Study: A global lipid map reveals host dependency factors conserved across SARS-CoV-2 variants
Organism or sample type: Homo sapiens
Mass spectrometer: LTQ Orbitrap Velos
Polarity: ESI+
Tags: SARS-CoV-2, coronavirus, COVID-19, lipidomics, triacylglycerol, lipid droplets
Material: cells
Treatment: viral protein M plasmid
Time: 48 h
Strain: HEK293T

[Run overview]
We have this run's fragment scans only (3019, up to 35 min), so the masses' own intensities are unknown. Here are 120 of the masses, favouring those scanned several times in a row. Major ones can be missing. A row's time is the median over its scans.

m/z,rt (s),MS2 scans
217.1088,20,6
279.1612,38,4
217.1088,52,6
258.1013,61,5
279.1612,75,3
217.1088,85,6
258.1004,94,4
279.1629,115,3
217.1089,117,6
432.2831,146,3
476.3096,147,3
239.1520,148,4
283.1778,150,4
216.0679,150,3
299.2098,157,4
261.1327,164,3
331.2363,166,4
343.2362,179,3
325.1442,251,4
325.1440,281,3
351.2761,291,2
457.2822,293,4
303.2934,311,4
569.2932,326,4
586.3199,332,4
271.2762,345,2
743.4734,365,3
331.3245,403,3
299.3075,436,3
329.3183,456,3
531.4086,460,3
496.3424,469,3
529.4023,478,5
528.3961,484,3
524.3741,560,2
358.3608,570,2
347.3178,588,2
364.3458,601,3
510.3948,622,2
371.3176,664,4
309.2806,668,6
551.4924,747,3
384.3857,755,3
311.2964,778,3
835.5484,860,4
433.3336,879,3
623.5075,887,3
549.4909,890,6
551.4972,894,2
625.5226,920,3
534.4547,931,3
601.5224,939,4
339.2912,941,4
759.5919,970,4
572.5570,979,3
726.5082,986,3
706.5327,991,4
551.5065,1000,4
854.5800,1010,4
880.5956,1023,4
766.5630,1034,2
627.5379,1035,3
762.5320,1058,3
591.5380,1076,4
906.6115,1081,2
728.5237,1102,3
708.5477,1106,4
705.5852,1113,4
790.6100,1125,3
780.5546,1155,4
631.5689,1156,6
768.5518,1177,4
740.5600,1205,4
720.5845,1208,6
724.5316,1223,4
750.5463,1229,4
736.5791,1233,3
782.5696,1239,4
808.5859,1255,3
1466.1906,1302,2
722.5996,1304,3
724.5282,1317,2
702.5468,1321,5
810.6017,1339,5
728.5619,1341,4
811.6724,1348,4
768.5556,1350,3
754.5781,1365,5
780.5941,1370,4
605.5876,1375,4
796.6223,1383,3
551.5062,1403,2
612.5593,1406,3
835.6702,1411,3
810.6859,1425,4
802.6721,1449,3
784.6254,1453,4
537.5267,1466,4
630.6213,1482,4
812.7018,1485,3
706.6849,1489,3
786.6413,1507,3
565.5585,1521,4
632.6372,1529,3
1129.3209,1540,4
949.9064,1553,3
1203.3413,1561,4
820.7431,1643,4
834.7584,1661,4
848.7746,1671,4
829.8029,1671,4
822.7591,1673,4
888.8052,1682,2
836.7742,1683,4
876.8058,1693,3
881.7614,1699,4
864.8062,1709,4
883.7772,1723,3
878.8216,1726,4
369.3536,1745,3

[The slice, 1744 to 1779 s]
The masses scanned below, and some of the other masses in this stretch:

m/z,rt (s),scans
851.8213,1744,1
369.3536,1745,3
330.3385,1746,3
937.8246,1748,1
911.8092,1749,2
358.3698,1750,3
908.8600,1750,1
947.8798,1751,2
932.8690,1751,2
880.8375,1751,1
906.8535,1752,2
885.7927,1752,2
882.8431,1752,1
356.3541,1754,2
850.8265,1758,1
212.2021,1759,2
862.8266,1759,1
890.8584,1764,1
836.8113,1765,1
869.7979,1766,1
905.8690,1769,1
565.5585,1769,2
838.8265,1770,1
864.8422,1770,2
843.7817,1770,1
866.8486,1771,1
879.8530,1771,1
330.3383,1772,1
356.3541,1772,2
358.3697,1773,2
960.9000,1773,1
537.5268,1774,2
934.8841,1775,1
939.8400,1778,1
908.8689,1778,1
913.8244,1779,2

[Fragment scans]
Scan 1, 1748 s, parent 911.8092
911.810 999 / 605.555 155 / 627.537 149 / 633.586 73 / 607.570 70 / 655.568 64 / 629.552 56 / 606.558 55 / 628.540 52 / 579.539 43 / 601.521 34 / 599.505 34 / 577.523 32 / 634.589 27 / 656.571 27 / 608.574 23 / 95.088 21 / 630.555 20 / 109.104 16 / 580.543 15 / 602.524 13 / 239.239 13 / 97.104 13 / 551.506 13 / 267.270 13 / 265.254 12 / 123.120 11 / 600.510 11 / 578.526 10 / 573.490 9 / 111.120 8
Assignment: Ion C57H108NaO6+, likely [M+Na]+ of C57H108O6; structure open. Confidence 0.86.
Peak formulas, by exact mass:
- 911.810 = C57H108NaO6+ precursor
- 655.568 = C41H76NaO4+
- 633.586 = C41H77O4+
- 627.537 = C39H72NaO4+
- 607.570 = C39H75O4+
- 605.555 = C39H73O4+
- 599.505 = C37H68NaO4+
- 579.539 = C37H71O4+
- 577.523 = C37H69O4+
- 267.270 = C18H35O+
- 265.254 = C18H33O+
- 239.239 = C16H31O+

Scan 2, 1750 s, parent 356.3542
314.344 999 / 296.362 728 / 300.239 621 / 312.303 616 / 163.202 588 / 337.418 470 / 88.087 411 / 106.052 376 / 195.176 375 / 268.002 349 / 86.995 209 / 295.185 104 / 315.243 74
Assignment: Composition C22H46NO2+; not identified further.

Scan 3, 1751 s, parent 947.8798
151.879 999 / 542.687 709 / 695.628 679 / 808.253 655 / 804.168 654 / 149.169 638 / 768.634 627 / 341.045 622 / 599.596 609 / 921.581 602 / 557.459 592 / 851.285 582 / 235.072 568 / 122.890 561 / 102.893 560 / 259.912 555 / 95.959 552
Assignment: Best ion formula, uncertain: C59H115N2O6+. This ion alone may not settle the call.

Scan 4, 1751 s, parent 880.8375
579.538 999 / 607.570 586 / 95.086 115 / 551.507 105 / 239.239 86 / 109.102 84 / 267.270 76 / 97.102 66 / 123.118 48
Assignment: Lipid: TG 52:0 (C55H106O6, [M+NH4]+).
Peak formulas, by exact mass:
- 607.570 = C39H75O4+
- 579.538 = C37H71O4+
- 551.507 = C35H67O4+
- 267.270 = C18H35O+
- 239.239 = C16H31O+
- 123.118 = C9H15+
- 109.102 = C8H13+
- 97.102 = C7H13+
- 95.086 = C7H11+

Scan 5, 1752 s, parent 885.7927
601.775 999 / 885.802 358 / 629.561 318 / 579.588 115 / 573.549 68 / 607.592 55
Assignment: Elutes with scan 4, and together they fit one molecule, C55H106O6, as [M+NH4]+ there and [M+Na]+ here. That would make the ion C55H106NaO6+.

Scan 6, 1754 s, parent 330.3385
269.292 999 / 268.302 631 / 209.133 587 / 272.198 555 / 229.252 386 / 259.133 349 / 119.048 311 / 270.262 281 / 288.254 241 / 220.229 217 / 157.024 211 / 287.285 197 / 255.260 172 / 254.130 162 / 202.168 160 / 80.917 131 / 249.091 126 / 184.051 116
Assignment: Composition C20H44NO2+; not identified further. Some main peaks are unassigned, so the spectrum may be mixed.

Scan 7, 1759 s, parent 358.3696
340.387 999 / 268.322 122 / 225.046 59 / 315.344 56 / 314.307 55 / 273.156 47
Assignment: Composition C22H48NO2+; not identified further.

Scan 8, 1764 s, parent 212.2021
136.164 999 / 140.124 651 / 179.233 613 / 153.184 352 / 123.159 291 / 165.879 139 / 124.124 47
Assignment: Best ion formula, uncertain: C13H26NO+. Some main peaks are unassigned, so the spectrum may be mixed.

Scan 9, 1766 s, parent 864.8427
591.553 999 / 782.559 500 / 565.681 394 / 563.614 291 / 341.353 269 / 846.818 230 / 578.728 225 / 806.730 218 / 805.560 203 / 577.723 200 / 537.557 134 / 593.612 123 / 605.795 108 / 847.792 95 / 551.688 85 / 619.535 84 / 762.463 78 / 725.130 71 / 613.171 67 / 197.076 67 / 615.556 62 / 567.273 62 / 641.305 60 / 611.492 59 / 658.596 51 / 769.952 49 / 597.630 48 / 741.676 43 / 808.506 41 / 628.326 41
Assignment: Best ion formula, uncertain: C55H110NO5+.

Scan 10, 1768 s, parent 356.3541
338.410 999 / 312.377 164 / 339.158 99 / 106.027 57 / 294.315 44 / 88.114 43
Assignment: Composition C22H46NO2+; not identified further. Some main peaks are unassigned, so the spectrum may be mixed.

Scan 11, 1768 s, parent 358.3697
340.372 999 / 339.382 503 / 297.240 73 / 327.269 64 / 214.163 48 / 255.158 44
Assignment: Best ion formula, uncertain: C22H48NO2+.

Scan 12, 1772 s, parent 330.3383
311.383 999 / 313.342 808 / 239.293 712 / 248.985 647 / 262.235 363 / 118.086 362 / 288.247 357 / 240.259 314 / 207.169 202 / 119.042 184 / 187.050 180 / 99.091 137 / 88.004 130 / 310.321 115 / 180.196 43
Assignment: Best ion formula, uncertain: C20H44NO2+. Some main peaks are unassigned, so the spectrum may be mixed.

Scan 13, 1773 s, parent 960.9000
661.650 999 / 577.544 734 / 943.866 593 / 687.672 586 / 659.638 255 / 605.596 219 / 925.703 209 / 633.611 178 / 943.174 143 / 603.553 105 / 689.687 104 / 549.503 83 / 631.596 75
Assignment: Composition C61H118NO6+; not identified further. A better scan would help confirm this.

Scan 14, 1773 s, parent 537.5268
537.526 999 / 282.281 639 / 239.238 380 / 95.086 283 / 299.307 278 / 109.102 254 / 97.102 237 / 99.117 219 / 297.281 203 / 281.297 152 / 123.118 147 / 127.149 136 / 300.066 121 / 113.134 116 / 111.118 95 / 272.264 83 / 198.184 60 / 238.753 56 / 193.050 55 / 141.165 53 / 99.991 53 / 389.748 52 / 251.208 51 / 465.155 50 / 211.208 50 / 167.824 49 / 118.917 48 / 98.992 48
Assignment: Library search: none. No confident formula. By mass alone: 141.165 C10H21+, 127.149 C9H19+, 113.134 C8H17+, 111.118 C8H15+, 109.102 C8H13+, 99.117 C7H15+, 97.102 C7H13+, 95.086 C7H11+.

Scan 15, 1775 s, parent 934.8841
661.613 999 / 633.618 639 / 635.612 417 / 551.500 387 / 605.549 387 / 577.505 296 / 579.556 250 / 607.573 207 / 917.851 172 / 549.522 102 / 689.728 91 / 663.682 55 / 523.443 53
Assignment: Composition C59H116NO6+; not identified further.

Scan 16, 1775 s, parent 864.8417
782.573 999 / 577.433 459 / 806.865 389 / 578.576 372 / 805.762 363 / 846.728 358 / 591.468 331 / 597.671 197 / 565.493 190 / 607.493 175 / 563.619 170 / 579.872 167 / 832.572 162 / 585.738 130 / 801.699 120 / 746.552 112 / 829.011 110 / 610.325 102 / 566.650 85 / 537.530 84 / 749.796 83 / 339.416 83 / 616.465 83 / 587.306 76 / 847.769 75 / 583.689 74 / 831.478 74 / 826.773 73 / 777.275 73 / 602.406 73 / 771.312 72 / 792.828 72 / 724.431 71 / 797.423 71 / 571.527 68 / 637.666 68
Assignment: Best ion formula, uncertain: C55H110NO5+. A better scan would help confirm this.

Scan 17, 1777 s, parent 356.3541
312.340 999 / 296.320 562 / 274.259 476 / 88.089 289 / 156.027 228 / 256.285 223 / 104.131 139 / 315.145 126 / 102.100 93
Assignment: Composition C22H46NO2+; not identified further.

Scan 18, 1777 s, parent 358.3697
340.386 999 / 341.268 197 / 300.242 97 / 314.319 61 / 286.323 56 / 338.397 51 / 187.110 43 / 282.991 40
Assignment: Best ion formula, uncertain: C22H48NO2+.

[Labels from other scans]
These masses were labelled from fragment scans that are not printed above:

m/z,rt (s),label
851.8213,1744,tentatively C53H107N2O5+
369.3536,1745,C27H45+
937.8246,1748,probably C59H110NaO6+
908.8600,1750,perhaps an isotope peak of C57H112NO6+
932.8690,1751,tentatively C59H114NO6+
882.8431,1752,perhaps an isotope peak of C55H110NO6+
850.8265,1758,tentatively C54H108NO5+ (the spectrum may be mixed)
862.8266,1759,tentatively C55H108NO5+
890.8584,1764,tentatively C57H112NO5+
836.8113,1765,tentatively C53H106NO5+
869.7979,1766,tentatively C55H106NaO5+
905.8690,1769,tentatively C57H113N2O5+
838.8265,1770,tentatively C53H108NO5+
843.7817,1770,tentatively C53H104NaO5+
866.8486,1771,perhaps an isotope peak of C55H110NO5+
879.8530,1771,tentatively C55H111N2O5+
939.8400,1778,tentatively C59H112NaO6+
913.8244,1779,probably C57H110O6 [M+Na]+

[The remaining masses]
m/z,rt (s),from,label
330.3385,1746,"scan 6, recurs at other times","probably C20H44NO2+ (the spectrum may be mixed) (perhaps background, or a peak's tail)"
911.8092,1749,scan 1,probably C57H108O6 [M+Na]+
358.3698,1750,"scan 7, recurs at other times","probably C22H48NO2+ (perhaps background, or a peak's tail)"
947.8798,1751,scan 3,tentatively C59H115N2O6+
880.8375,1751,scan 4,"TG 52:0, C55H106O6 [M+NH4]+"
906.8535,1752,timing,probably [M+NH4]+ of the molecule that gives 911.8092 (C57H108O6)
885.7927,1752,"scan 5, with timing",probably [M+Na]+ of the molecule that gives 880.8375 (TG 52:0)
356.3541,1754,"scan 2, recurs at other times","probably C22H46NO2+ (perhaps background, or a peak's tail)"
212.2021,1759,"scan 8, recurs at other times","tentatively C13H26NO+ (the spectrum may be mixed) (perhaps background, or a peak's tail)"
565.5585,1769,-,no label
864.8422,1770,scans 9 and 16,tentatively C55H110NO5+
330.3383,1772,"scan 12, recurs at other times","tentatively C20H44NO2+ (the spectrum may be mixed) (perhaps background, or a peak's tail)"
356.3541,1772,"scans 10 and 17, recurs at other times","probably C22H46NO2+ (the spectrum may be mixed) (perhaps background, or a peak's tail)"
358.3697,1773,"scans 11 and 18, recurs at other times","tentatively C22H48NO2+ (perhaps background, or a peak's tail)"
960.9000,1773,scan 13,probably C61H118NO6+
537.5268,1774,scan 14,no label
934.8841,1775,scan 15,probably C59H116NO6+
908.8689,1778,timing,probably [M+NH4]+ of the molecule that gives 913.8244 (C57H110O6)

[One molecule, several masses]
- At 1749 s, 2 masses probably come from one molecule, C57H108O6: 911.8092 [M+Na]+ and 906.8535 [M+NH4]+.
- At 1751 s, 2 masses probably come from one molecule, TG 52:0 (C55H106O6): 880.8375 [M+NH4]+ and 885.7927 [M+Na]+.
- At 1779 s, 2 masses probably come from one molecule, C57H110O6: 913.8244 [M+Na]+ and 908.8689 [M+NH4]+.